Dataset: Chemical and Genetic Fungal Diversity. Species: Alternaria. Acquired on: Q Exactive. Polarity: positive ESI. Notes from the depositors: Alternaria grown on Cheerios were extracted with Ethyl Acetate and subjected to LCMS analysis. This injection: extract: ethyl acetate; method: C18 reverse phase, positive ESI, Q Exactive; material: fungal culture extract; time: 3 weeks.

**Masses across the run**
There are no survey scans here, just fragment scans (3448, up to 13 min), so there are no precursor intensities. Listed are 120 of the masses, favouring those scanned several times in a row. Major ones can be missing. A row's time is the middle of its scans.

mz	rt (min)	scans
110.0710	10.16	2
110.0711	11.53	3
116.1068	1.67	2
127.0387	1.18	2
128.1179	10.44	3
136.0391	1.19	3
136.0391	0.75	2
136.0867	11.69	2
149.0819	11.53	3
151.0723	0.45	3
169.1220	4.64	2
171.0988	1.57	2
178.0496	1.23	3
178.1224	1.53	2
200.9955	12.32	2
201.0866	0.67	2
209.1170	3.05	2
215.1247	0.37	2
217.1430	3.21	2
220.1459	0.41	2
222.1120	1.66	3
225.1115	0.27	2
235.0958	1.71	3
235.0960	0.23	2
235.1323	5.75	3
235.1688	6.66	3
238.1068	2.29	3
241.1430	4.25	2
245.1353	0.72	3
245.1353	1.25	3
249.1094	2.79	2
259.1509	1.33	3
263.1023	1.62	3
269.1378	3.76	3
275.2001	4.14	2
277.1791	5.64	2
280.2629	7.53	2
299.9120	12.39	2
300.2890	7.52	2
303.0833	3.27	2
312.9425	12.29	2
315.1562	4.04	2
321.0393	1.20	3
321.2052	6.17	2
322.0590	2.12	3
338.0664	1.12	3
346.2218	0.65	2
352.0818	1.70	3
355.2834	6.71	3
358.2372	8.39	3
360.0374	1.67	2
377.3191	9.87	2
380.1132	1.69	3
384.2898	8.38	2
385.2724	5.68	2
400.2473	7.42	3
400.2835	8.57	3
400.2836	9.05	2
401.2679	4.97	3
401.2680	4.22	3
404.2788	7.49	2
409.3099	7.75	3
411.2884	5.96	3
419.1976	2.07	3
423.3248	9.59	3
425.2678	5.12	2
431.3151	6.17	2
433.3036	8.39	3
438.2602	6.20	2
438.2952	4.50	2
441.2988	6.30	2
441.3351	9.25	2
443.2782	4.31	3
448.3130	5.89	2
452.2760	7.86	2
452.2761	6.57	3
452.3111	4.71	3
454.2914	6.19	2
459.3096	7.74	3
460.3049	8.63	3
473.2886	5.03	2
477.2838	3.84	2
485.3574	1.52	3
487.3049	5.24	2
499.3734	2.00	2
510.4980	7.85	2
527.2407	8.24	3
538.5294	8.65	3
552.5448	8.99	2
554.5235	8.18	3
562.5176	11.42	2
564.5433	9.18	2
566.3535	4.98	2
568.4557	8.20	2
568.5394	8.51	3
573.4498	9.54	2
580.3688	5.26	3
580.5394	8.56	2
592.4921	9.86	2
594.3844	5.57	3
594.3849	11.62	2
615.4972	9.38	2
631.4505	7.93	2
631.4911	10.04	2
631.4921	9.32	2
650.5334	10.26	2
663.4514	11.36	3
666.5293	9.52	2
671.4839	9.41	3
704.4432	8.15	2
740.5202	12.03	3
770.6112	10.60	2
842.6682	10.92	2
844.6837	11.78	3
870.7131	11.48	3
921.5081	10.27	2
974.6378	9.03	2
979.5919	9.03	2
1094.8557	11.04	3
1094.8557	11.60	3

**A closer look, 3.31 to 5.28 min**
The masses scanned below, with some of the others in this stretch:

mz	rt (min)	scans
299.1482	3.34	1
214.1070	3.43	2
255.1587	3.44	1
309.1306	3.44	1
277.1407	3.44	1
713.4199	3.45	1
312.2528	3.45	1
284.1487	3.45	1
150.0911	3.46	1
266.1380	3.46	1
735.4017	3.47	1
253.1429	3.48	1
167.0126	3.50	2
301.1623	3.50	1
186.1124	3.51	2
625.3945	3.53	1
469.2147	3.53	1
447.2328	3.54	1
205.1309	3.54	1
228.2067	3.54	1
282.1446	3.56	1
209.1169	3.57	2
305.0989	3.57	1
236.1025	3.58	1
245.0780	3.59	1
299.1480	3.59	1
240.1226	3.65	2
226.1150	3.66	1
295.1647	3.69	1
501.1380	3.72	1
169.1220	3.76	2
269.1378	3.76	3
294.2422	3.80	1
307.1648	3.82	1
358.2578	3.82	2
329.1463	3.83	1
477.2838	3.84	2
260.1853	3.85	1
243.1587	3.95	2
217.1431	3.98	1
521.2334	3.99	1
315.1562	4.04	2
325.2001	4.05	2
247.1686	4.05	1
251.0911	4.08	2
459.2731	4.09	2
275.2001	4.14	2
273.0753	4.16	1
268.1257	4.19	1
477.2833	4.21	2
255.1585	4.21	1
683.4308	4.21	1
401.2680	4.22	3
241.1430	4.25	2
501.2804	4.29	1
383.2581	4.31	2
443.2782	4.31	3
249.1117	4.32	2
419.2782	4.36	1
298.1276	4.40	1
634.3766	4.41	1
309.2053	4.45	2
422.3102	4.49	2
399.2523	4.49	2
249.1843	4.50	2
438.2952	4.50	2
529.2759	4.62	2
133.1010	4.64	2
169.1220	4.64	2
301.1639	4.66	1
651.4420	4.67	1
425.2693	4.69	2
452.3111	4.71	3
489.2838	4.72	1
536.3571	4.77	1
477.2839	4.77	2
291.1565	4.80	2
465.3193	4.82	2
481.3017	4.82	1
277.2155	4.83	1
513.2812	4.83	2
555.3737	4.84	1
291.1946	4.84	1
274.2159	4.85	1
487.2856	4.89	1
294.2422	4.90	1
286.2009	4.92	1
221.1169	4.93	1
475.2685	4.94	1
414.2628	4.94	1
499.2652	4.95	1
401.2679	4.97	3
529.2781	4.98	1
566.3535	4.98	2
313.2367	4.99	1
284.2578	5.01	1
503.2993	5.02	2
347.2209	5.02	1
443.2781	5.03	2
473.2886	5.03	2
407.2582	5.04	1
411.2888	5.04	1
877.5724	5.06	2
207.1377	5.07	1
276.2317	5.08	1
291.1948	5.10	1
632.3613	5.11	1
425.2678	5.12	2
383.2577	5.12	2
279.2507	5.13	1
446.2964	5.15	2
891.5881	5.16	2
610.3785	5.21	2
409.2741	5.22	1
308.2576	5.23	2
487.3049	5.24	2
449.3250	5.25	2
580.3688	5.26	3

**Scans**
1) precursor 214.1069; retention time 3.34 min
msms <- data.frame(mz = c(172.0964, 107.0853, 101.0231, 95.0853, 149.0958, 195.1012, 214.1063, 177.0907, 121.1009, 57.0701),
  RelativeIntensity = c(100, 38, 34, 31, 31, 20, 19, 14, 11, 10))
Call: Ion C10H16NO4+, likely [M+H]+ of C10H15NO4; structure open. (p = 0.78).
Peak formulas, by exact mass: m/z 214.1063 precursor; m/z 172.0964 C8H14NO3+ (C2H2O lost); m/z 107.0853 C8H11+; m/z 101.0231 C4H5O3+; m/z 95.0853 C7H11+; m/z 57.0701 C4H9+

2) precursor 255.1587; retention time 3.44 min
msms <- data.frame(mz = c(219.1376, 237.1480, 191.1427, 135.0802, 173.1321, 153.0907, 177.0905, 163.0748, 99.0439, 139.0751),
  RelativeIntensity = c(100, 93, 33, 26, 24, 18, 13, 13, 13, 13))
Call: The ion is C14H23O4+. (p = 1.00).
Peak formulas, by exact mass: m/z 237.1480 C14H21O3+ (H2O lost); m/z 219.1376 C14H19O2+ (2 H2O lost); m/z 191.1427 C13H19O+ (CH2O2 + H2O lost); m/z 177.0905 C11H13O2+; m/z 173.1321 C13H17+; m/z 153.0907 C9H13O2+; m/z 139.0751 C8H11O2+; m/z 135.0802 C9H11O+; m/z 99.0439 C5H7O2+

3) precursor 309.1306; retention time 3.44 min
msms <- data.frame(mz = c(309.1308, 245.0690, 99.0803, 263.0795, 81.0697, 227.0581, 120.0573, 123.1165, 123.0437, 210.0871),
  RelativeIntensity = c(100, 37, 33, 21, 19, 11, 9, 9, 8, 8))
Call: Tentative composition C14H22NaO6+. This ion alone may not settle the call.

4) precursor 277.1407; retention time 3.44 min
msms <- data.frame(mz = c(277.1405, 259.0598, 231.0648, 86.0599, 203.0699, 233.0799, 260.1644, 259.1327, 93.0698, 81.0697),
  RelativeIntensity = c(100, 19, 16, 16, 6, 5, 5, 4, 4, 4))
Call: Low-mass fragments fit 93.0698 C7H9+, 86.0599 C4H8NO+, 81.0697 C6H9+.

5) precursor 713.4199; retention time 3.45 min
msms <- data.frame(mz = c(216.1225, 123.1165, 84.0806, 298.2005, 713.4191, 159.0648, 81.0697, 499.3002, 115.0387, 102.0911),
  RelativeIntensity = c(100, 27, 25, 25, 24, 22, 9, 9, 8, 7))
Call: Tentative composition C36H61N2O12+. (p = 0.67).
Peak formulas, by exact mass: m/z 713.4191 precursor; m/z 499.3002 C25H43N2O8+; m/z 298.2005 C16H28NO4+; m/z 216.1225 C10H18NO4+; m/z 159.0648 C7H11O4+; m/z 123.1165 C9H15+; m/z 115.0387 C5H7O3+; m/z 102.0911 C5H12NO+; m/z 84.0806 C5H10N+; m/z 81.0697 C6H9+

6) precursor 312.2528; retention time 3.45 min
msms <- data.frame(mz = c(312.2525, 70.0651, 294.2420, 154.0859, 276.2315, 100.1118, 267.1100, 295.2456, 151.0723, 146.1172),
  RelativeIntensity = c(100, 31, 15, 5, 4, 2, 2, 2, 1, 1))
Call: The ion is C18H34NO3+. (p = 0.99).
Peak formulas, by exact mass: m/z 312.2525 precursor; m/z 294.2420 C18H32NO2+ (H2O lost); m/z 276.2315 C18H30NO+ (2 H2O lost); m/z 154.0859 C8H12NO2+; m/z 146.1172 C7H16NO2+; m/z 100.1118 C6H14N+; m/z 70.0651 C4H8N+

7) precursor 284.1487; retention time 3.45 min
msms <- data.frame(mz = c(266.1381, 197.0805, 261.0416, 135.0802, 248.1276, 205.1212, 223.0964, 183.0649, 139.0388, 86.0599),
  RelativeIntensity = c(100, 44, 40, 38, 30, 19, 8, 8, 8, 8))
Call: The ion is C14H22NO5+. (p = 0.99).
Peak formulas, by exact mass: m/z 266.1381 C14H20NO4+ (H2O lost); m/z 248.1276 C14H18NO3+ (2 H2O lost); m/z 223.0964 C12H15O4+ (C2H7NO lost); m/z 205.1212 C13H17O2+ (CH5NO3 lost); m/z 197.0805 C10H13O4+ (C4H9NO lost); m/z 183.0649 C9H11O4+; m/z 139.0388 C7H7O3+; m/z 135.0802 C9H11O+; m/z 86.0599 C4H8NO+

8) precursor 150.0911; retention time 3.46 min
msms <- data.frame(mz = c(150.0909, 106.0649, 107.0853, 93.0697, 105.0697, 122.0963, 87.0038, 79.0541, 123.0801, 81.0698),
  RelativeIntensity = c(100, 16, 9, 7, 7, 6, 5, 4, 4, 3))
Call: The ion is C9H12NO+. (p = 0.99).
Peak formulas, by exact mass: m/z 150.0909 precursor; m/z 123.0801 C8H11O+ (HCN lost); m/z 122.0963 C8H12N+ (CO lost); m/z 107.0853 C8H11+ (HNCO lost); m/z 106.0649 C7H8N+ (C2H4O lost); m/z 105.0697 C8H9+ (CH3NO lost); m/z 93.0697 C7H9+ (C2H3NO lost); m/z 81.0698 C6H9+ (C3H3NO lost); m/z 79.0541 C6H7+ (C3H5NO lost)

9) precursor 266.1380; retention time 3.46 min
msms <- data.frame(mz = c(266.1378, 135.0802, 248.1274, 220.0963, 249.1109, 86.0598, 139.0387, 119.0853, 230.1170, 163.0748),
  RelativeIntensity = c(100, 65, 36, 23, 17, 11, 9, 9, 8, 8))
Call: The ion is C14H20NO4+. (p = 1.00).
Peak formulas, by exact mass: m/z 266.1378 precursor; m/z 249.1109 C14H17O4+ (NH3 lost); m/z 248.1274 C14H18NO3+ (H2O lost); m/z 230.1170 C14H16NO2+ (2 H2O lost); m/z 220.0963 C12H14NO3+ (C2H6O lost); m/z 163.0748 C10H11O2+; m/z 139.0387 C7H7O3+; m/z 135.0802 C9H11O+; m/z 119.0853 C9H11+; m/z 86.0598 C4H8NO+

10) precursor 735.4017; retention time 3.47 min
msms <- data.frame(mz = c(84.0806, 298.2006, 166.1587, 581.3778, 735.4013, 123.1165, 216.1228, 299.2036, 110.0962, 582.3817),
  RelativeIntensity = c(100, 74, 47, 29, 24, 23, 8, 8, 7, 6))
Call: Low-mass fragments fit 166.1587 C11H20N+, 123.1165 C9H15+, 110.0962 C7H12N+, 84.0806 C5H10N+. Often a marker: 84.0806 (lysine or pipecolate immonium); isomers are possible.

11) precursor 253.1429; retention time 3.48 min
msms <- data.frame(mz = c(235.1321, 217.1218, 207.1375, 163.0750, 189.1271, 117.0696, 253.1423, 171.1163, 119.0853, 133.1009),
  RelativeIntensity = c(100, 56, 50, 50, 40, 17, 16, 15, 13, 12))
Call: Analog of 9a-hydroxy-3,4a,5-trimethyl-5,6,7,8,8a,9-hexahydro-4H-benzo[f][1]benzofuran-2-one (CC1=C2CC3(C)C(C)CCCC3CC2(O)OC1=O); mass difference +1.9793, +O -CH2. Formula C14H20O4, [M+H]+. The scaffold is a hypothesis.
Peak formulas, by exact mass: m/z 253.1423 precursor; m/z 235.1321 C14H19O3+ (H2O lost); m/z 217.1218 C14H17O2+ (2 H2O lost); m/z 207.1375 C13H19O2+ (CH2O2 lost); m/z 189.1271 C13H17O+ (CH2O2 + H2O lost); m/z 163.0750 C10H11O2+ (C4H10O2 lost); m/z 133.1009 C10H13+; m/z 119.0853 C9H11+; m/z 117.0696 C9H9+

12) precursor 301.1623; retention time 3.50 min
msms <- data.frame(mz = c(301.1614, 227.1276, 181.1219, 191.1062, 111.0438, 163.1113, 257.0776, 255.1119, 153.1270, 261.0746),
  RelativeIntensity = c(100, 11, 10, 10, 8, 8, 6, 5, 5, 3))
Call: Tentative composition C11H21N6O4+. A better scan would help confirm this.

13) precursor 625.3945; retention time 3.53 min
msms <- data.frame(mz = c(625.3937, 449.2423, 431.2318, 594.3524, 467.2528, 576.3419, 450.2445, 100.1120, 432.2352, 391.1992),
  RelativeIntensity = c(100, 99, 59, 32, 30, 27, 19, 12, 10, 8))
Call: Ion C35H53N4O6+, likely [M+H]+ of C35H52N4O6; structure open. (p = 0.83).
Peak formulas, by exact mass: m/z 625.3937 precursor; m/z 594.3524 C34H48N3O6+ (CH5N lost); m/z 576.3419 C34H46N3O5+; m/z 467.2528 C27H35N2O5+; m/z 449.2423 C27H33N2O4+; m/z 100.1120 C6H14N+
Structure candidates for C35H52N4O6 [M+H]+, most likely first: Citrinadin A, CNC12CN3C(C)CC(OC(=O)C(C(C)C)N(C)C)CC3CC1(O)C(C)(C)C1(C2)C(=O)Nc2c(C(=O)C3OC3(C)C)cccc21 (0.43); CCC(C)C(NC)C(=O)OC1CC(C)N2CC3(NC)CC4(C(=O)Nc5c(C(=O)C6OC6(C)C)cccc54)C(C)(C)C3(O)CC2C1 (in silico) (0.03); something else (0.54)

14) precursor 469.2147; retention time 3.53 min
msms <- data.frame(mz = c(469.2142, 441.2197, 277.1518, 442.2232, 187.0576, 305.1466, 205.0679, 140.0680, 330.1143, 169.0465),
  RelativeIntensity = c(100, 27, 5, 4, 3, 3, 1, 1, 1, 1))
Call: Tentative composition C20H34N2NaO9+. (p = 0.57).
Peak formulas, by exact mass: m/z 469.2142 precursor; m/z 441.2197 C19H34N2NaO8+ (CO lost); m/z 305.1466 C14H22N2NaO4+; m/z 277.1518 C13H22N2NaO3+; m/z 205.0679 C6H14NaO6+; m/z 187.0576 C6H12NaO5+; m/z 140.0680 C5H11NNaO2+

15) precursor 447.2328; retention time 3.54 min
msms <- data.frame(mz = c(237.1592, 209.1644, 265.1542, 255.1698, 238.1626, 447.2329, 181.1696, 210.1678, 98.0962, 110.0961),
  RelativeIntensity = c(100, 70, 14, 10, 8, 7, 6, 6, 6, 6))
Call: Ranked ion formulas (unconfirmed): C20H35N2O9+, score 0.54. Under C20H35N2O9+: fragments: 265.1542 C14H21N2O3+, 255.1698 C13H23N2O3+, 237.1592 C13H21N2O2+, 209.1644 C12H21N2O+, 181.1696 C11H21N2+, 110.0961 C7H12N+, 98.0962 C6H12N+.

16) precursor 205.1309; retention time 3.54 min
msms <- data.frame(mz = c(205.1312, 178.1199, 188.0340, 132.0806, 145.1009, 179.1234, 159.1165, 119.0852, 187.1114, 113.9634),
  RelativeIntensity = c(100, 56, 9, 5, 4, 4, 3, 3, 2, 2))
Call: Tentative composition C10H18N2NaO+. A better scan would help confirm this. (p = 0.83).
Peak formulas, by exact mass: m/z 205.1312 precursor; m/z 178.1199 C9H17NNaO+ (HCN lost); m/z 132.0806 C9H10N+; m/z 119.0852 C9H11+

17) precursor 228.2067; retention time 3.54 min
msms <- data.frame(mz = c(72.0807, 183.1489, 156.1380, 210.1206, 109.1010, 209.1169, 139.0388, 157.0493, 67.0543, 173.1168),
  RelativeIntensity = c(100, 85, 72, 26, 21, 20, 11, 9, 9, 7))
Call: The ion is C12H26N3O+. A better scan would help confirm this. (p = 0.94).
Peak formulas, by exact mass: m/z 183.1489 C10H19N2O+ (C2H7N lost); m/z 156.1380 C9H18NO+ (C3H8N2 lost); m/z 109.1010 C8H13+; m/z 72.0807 C4H10N+; m/z 67.0543 C5H7+

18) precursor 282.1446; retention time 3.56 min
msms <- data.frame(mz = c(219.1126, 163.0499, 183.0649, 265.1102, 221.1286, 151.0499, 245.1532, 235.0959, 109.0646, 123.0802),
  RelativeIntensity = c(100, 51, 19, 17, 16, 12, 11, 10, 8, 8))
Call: Tentative composition C13H20N3O4+. A better scan would help confirm this. (p = 0.75).
Peak formulas, by exact mass: m/z 221.1286 C12H17N2O2+ (CH3NO2 lost); m/z 219.1126 C12H15N2O2+ (CH5NO2 lost); m/z 183.0649 C9H11O4+ (C4H9N3 lost); m/z 163.0499 C8H7N2O2+; m/z 151.0499 C7H7N2O2+; m/z 123.0802 C8H11O+; m/z 109.0646 C7H9O+

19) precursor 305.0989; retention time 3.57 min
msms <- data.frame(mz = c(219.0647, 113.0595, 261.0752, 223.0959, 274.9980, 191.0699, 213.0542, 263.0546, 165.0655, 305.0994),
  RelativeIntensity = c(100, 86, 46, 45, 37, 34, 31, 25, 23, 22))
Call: Ion C14H18NaO6+, likely [M+Na]+ of C14H18O6; structure open. A better scan would help confirm this. (p = 0.86).
Peak formulas, by exact mass: m/z 305.0994 precursor; m/z 223.0959 C12H15O4+ (C2H3NaO2 lost); m/z 219.0647 C12H11O4+; m/z 213.0542 C13H9O3+; m/z 191.0699 C11H11O3+; m/z 113.0595 C6H9O2+

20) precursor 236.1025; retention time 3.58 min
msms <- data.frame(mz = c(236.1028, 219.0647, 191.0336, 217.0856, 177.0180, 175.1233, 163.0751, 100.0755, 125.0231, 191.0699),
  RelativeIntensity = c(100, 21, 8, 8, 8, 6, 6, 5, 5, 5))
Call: Low-mass fragments fit 125.0231 C6H5O3+, 100.0755 C5H10NO+.

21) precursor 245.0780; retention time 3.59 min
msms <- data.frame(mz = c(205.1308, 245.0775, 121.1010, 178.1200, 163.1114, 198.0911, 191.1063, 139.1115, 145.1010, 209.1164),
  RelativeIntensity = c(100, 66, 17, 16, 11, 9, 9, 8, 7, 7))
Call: Tentative composition C12H14NaO4+. Some main peaks are unassigned, so the spectrum may be mixed.

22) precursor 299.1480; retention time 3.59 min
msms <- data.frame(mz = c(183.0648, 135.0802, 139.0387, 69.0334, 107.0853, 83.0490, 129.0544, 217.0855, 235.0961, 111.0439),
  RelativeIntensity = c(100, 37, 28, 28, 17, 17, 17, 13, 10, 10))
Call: Ion C15H23O6+, likely [M+H]+ of C15H22O6; structure open. (p = 0.85).
Peak formulas, by exact mass: m/z 235.0961 C13H15O4+; m/z 217.0855 C13H13O3+; m/z 183.0648 C9H11O4+; m/z 139.0387 C7H7O3+; m/z 135.0802 C9H11O+; m/z 129.0544 C6H9O3+; m/z 111.0439 C6H7O2+; m/z 107.0853 C8H11+; m/z 83.0490 C5H7O+; m/z 69.0334 C4H5O+

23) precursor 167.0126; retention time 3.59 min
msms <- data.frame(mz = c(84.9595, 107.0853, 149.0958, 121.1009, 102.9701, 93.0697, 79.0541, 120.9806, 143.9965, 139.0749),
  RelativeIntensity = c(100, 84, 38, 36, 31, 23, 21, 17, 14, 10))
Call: Reads as inorganic or metal-containing ion. A better scan would help confirm this. (p = 0.78)

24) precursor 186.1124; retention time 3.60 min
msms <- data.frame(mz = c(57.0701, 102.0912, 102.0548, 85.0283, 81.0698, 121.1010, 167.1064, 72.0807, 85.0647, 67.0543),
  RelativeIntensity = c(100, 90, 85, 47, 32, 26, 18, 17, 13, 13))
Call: Ion C9H16NO3+, likely [M+H]+ of C9H15NO3; structure open. (p = 0.81).
Peak formulas, by exact mass: m/z 102.0912 C5H12NO+ (C4H4O2 lost); m/z 102.0548 C4H8NO2+ (C5H8O lost); m/z 85.0647 C5H9O+; m/z 85.0283 C4H5O2+; m/z 81.0698 C6H9+; m/z 72.0807 C4H10N+; m/z 67.0543 C5H7+; m/z 57.0701 C4H9+
Structure candidates for C9H15NO3 [M+H]+, most likely first: CC(=O)CC(=O)NC(=O)CC(C)C (in silico) (0.07); 2-methyl-N-(3-oxobutanoyl)butanamide, CCC(C)C(=O)NC(=O)CC(C)=O (0.06); N-(3-oxobutanoyl)pentanamide, CCCCC(=O)NC(=O)CC(C)=O (0.04); something else (0.83)

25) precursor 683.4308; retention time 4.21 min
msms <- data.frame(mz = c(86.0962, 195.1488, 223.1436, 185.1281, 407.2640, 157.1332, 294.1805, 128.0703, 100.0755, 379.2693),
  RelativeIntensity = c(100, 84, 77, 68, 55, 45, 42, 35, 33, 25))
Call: Low-mass fragments fit 157.1332 C8H17N2O+, 128.0703 C6H10NO2+, 100.0755 C5H10NO+, 86.0962 C5H12N+. Often a marker: 86.0962 (leucine or isoleucine immonium); isomers are possible.

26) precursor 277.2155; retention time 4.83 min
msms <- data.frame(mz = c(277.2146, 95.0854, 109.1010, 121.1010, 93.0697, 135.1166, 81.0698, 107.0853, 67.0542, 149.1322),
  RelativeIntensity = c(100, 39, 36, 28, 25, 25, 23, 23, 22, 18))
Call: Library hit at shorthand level: FA 18:3;O | C18H30O3 | [M+H-H2O]+. The places of the oxygens and of any double bond are not determined. Class: fatty acid.
Peak formulas, by exact mass: m/z 277.2146 precursor; m/z 149.1322 C11H17+; m/z 135.1166 C10H15+; m/z 109.1010 C8H13+; m/z 107.0853 C8H11+; m/z 95.0854 C7H11+; m/z 93.0697 C7H9+; m/z 81.0698 C6H9+

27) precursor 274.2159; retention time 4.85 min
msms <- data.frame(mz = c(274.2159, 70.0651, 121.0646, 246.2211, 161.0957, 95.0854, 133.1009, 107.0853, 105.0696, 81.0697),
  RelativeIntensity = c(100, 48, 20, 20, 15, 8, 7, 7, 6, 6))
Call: The ion is C18H28NO+. (p = 0.92).
Peak formulas, by exact mass: m/z 274.2159 precursor; m/z 246.2211 C17H28N+ (CO lost); m/z 161.0957 C11H13O+; m/z 133.1009 C10H13+; m/z 121.0646 C8H9O+; m/z 107.0853 C8H11+; m/z 105.0696 C8H9+; m/z 95.0854 C7H11+; m/z 81.0697 C6H9+; m/z 70.0651 C4H8N+

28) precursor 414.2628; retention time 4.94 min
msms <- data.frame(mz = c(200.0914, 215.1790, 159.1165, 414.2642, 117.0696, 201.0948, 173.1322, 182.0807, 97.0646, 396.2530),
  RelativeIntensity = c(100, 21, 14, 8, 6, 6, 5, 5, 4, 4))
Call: The ion is C25H36NO4+. (p = 1.00).
Peak formulas, by exact mass: m/z 414.2642 precursor; m/z 396.2530 C25H34NO3+ (H2O lost); m/z 215.1790 C16H23+; m/z 200.0914 C9H14NO4+; m/z 182.0807 C9H12NO3+; m/z 173.1322 C13H17+; m/z 159.1165 C12H15+; m/z 117.0696 C9H9+; m/z 97.0646 C6H9O+

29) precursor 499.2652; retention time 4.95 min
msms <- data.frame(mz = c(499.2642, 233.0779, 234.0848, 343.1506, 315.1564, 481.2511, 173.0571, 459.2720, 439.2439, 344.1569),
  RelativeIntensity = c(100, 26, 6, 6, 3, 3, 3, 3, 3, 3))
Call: Ion C27H40NaO7+, likely [M+Na]+ of C27H40O7; structure open. (p = 0.96).
Peak formulas, by exact mass: m/z 499.2642 precursor; m/z 439.2439 C25H36NaO5+ (C2H4O2 lost); m/z 343.1506 C18H24NaO5+; m/z 315.1564 C17H24NaO4+; m/z 233.0779 C11H14NaO4+; m/z 173.0571 C9H10NaO2+
Structure candidates for C27H40O7 [M+Na]+, most likely first: asnovolin I, COC(=O)CCC1(C)C(C(C)(C)O)CCC(C)C12CC1(C)C(C)=C(C(=O)OC)C(=O)C(C)=C1O2 (0.13); something else (0.87)

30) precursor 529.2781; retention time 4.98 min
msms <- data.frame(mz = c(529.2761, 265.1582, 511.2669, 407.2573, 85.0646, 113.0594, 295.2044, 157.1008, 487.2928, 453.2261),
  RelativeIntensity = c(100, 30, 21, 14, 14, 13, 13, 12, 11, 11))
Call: The ion is C30H41O8+. (p = 0.97).
Peak formulas, by exact mass: m/z 529.2761 precursor; m/z 511.2669 C30H39O7+ (H2O lost); m/z 453.2261 C27H33O6+ (C3H8O2 lost); m/z 407.2573 C27H35O3+; m/z 295.2044 C21H27O+; m/z 265.1582 C19H21O+; m/z 157.1008 C12H13+; m/z 113.0594 C6H9O2+; m/z 85.0646 C5H9O+

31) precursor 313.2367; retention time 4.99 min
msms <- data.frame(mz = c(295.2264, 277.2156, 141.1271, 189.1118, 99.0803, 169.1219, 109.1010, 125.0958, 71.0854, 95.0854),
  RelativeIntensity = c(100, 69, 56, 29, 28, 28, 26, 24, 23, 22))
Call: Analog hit: FA 18:2;O | [M+H]+ | delta +15.9949 | +O. Likely C18H32O4, observed as [M+H]+. The scaffold is a hypothesis.
Peak formulas, by exact mass: m/z 295.2264 C18H31O3+ (H2O lost); m/z 277.2156 C18H29O2+ (2 H2O lost); m/z 169.1219 C10H17O2+; m/z 125.0958 C8H13O+; m/z 109.1010 C8H13+; m/z 99.0803 C6H11O+; m/z 95.0854 C7H11+; m/z 71.0854 C5H11+

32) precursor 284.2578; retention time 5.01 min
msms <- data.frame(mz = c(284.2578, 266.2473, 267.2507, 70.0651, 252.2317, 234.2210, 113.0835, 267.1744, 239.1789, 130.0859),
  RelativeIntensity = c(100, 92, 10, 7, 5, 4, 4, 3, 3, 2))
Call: Ion C17H34NO2+, likely [M+H]+ of C17H33NO2; structure open. (p = 0.92).
Peak formulas, by exact mass: m/z 284.2578 precursor; m/z 266.2473 C17H32NO+ (H2O lost); m/z 252.2317 C16H30NO+ (CH4O lost); m/z 234.2210 C16H28N+; m/z 70.0651 C4H8N+

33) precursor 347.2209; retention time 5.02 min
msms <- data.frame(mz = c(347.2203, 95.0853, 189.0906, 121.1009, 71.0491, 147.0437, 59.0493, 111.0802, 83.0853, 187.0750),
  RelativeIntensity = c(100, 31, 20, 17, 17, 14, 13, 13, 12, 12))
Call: Ion C21H31O4+, likely [M+H]+ of C21H30O4; structure open. (p = 0.76).
Peak formulas, by exact mass: m/z 347.2203 precursor; m/z 189.0906 C12H13O2+; m/z 187.0750 C12H11O2+; m/z 147.0437 C9H7O2+; m/z 111.0802 C7H11O+; m/z 95.0853 C7H11+; m/z 83.0853 C6H11+; m/z 71.0491 C4H7O+; m/z 59.0493 C3H7O+

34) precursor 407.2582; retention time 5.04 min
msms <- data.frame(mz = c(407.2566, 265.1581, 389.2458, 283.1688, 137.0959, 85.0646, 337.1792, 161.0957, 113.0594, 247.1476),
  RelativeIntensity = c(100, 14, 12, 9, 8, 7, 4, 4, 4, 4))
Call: Low-mass fragments fit 137.0959 C9H13O+, 113.0594 C6H9O2+, 85.0646 C5H9O+.

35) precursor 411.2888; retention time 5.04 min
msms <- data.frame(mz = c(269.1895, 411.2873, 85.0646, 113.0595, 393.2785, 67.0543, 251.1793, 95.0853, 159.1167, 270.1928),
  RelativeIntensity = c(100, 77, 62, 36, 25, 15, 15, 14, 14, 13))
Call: The ion is C27H39O3+. (p = 1.00). Class: Steroids and steroid derivatives.
Peak formulas, by exact mass: m/z 411.2873 precursor; m/z 393.2785 C27H37O2+ (H2O lost); m/z 269.1895 C19H25O+; m/z 251.1793 C19H23+; m/z 159.1167 C12H15+; m/z 113.0595 C6H9O2+; m/z 95.0853 C7H11+; m/z 85.0646 C5H9O+; m/z 67.0543 C5H7+

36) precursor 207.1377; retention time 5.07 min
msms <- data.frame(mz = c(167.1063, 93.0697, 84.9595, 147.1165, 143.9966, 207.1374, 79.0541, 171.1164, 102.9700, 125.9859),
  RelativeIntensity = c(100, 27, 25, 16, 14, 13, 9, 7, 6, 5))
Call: The ion is C13H19O2+. (p = 1.00).
Peak formulas, by exact mass: m/z 207.1374 precursor; m/z 171.1164 C13H15+ (2 H2O lost); m/z 167.1063 C10H15O2+ (C3H4 lost); m/z 147.1165 C11H15+ (C2H4O2 lost); m/z 93.0697 C7H9+; m/z 79.0541 C6H7+

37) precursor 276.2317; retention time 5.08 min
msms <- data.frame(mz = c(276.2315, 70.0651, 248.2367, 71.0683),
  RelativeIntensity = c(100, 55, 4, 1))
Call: The ion is C18H30NO+. (p = 0.96).
Peak formulas, by exact mass: m/z 276.2315 precursor; m/z 248.2367 C17H30N+ (CO lost); m/z 70.0651 C4H8N+

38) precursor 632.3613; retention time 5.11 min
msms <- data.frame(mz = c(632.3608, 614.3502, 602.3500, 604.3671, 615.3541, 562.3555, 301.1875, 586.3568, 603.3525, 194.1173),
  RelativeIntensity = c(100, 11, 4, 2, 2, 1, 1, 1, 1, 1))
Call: Ion C30H51N5NaO8+, likely [M+Na]+ of C30H51N5O8; structure open. (p = 0.98). Class: Peptidomimetics.
Peak formulas, by exact mass: m/z 632.3608 precursor; m/z 614.3502 C30H49N5NaO7+ (H2O lost); m/z 604.3671 C29H51N5NaO7+ (CO lost); m/z 602.3500 C29H49N5NaO7+ (CH2O lost); m/z 586.3568 C29H49N5NaO6+ (CH2O2 lost); m/z 562.3555 C27H49N5NaO6+ (C3H2O2 lost); m/z 194.1173 C11H16NO2+

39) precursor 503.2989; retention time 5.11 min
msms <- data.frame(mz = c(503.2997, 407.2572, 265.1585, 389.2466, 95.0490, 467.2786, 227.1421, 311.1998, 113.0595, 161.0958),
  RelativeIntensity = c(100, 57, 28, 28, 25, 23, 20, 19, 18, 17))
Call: The ion is C29H43O7+. (p = 0.99).
Peak formulas, by exact mass: m/z 503.2997 precursor; m/z 467.2786 C29H39O5+ (2 H2O lost); m/z 407.2572 C27H35O3+; m/z 389.2466 C27H33O2+; m/z 311.1998 C21H27O2+; m/z 265.1585 C19H21O+; m/z 227.1421 C16H19O+; m/z 161.0958 C11H13O+; m/z 113.0595 C6H9O2+; m/z 95.0490 C6H7O+

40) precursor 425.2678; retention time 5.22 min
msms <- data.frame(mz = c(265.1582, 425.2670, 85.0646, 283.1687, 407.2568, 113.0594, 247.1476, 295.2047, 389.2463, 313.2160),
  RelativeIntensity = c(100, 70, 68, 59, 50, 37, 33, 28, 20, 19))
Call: Tentative composition C27H37O4+. (p = 0.83).
Peak formulas, by exact mass: m/z 425.2670 precursor; m/z 407.2568 C27H35O3+ (H2O lost); m/z 389.2463 C27H33O2+ (2 H2O lost); m/z 313.2160 C21H29O2+; m/z 295.2047 C21H27O+; m/z 283.1687 C19H23O2+; m/z 265.1582 C19H21O+; m/z 247.1476 C19H19+; m/z 113.0594 C6H9O2+; m/z 85.0646 C5H9O+

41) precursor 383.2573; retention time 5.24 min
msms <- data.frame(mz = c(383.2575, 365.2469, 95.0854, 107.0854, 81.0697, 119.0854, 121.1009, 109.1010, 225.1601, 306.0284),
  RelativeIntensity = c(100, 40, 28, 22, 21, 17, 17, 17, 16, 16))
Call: Tentative composition C25H35O3+. (p = 0.81).
Peak formulas, by exact mass: m/z 383.2575 precursor; m/z 365.2469 C25H33O2+ (H2O lost); m/z 119.0854 C9H11+; m/z 109.1010 C8H13+; m/z 107.0854 C8H11+; m/z 95.0854 C7H11+; m/z 81.0697 C6H9+

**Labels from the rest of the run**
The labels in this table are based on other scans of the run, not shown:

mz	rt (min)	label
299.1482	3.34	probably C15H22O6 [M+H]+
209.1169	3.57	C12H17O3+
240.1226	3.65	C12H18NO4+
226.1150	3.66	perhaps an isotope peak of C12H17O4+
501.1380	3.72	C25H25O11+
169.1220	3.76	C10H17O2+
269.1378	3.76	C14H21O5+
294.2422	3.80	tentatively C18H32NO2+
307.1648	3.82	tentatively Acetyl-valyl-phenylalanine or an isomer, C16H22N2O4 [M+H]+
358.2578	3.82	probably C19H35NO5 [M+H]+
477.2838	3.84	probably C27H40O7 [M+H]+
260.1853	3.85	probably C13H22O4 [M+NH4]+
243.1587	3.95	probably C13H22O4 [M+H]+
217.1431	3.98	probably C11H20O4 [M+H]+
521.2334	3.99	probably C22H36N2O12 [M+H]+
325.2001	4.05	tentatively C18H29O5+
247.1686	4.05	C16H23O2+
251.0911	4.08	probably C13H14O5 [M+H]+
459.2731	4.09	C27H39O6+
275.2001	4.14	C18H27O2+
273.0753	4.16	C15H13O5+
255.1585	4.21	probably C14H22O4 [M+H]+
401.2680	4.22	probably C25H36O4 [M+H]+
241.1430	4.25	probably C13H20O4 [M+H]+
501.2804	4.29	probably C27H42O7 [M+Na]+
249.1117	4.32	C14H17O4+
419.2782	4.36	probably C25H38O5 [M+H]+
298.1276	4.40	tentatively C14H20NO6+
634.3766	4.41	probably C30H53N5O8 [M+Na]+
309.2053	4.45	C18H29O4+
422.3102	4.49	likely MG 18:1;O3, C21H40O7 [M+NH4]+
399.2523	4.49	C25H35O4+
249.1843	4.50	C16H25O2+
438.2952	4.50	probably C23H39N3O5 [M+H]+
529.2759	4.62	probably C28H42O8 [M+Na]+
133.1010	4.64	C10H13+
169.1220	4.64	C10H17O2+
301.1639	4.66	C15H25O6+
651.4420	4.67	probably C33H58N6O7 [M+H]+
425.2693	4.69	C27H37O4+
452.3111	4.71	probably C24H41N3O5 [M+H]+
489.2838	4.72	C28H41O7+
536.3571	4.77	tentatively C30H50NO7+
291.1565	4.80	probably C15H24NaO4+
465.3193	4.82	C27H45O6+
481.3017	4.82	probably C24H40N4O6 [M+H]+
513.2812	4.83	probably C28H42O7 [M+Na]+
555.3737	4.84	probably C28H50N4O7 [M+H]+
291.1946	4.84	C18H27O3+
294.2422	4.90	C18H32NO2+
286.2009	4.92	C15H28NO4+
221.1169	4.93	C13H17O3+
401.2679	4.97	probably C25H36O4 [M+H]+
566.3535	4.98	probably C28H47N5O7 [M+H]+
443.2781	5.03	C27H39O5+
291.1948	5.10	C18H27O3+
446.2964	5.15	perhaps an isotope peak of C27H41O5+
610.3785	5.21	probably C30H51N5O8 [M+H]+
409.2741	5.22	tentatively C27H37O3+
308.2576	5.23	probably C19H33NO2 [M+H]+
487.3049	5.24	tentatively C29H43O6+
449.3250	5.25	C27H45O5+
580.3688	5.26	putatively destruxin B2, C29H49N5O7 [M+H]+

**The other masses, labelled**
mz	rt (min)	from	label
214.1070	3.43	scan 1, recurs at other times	probably C10H15NO4 [M+H]+ (perhaps background, or a peak's tail)
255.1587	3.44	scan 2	C14H23O4+
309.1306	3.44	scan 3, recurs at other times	tentatively C14H22NaO6+ (perhaps background, or a peak's tail)
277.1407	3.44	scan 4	unknown
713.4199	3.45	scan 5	tentatively C36H61N2O12+
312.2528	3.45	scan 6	C18H34NO3+
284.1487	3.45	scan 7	C14H22NO5+
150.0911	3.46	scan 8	C9H12NO+
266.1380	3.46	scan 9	C14H20NO4+
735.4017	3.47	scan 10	unknown
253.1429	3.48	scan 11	probably C14H20O4 [M+H]+
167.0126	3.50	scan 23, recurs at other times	probably an inorganic or metal-containing ion (perhaps background, or a peak's tail)
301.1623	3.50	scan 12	tentatively C11H21N6O4+
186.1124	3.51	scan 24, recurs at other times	probably C9H15NO3 [M+H]+ (perhaps background, or a peak's tail)
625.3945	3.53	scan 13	probably C35H52N4O6 [M+H]+
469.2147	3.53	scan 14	tentatively C20H34N2NaO9+
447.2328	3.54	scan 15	unknown
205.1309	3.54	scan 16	tentatively C10H18N2NaO+
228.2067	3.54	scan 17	probably C12H26N3O+
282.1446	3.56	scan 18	tentatively C13H20N3O4+
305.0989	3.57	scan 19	probably C14H18O6 [M+Na]+
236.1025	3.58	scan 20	unknown
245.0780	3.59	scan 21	tentatively C12H14NaO4+ (the spectrum may be mixed)
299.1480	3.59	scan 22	probably C15H22O6 [M+H]+
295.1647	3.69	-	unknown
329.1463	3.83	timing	probably [M+Na]+ of the molecule that gives 307.1648 (tentatively Acetyl-valyl-phenylalanine or an isomer)
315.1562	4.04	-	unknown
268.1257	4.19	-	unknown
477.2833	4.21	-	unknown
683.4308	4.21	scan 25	unknown
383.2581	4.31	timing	probably [M+H-2H2O]+ of the molecule that gives 419.2782 (C25H38O5)
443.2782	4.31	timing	probably [M+H-2H2O]+ of the molecule that gives 501.2804 (C27H42O7)
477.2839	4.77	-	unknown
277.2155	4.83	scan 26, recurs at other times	putatively FA 18:3;O, C18H30O3 [M+H-H2O]+ (perhaps background, or a peak's tail)
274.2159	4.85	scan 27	C18H28NO+
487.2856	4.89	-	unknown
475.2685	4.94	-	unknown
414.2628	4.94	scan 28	C25H36NO4+
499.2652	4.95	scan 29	probably C27H40O7 [M+Na]+
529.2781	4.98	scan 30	C30H41O8+
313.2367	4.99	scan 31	probably C18H32O4 [M+H]+
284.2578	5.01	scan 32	probably C17H33NO2 [M+H]+
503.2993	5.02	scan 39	C29H43O7+
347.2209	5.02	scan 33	probably C21H30O4 [M+H]+
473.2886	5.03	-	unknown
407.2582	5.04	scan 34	unknown
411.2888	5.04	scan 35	C27H39O3+
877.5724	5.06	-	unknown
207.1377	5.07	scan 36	C13H19O2+
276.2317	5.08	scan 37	C18H30NO+
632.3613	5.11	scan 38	probably C30H51N5O8 [M+Na]+
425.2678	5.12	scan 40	tentatively C27H37O4+
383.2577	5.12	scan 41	tentatively C25H35O3+
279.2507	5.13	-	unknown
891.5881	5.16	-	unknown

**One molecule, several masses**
- At 3.82 min, 2 masses probably come from one molecule, tentatively Acetyl-valyl-phenylalanine or an isomer (C16H22N2O4): 307.1648 [M+H]+ and 329.1463 [M+Na]+.
- At 4.29 min, 2 masses probably come from one molecule, C27H42O7: 501.2804 [M+Na]+ and 443.2782 [M+H-2H2O]+.
- At 4.36 min, 2 masses probably come from one molecule, C25H38O5: 419.2782 [M+H]+ and 383.2581 [M+H-2H2O]+.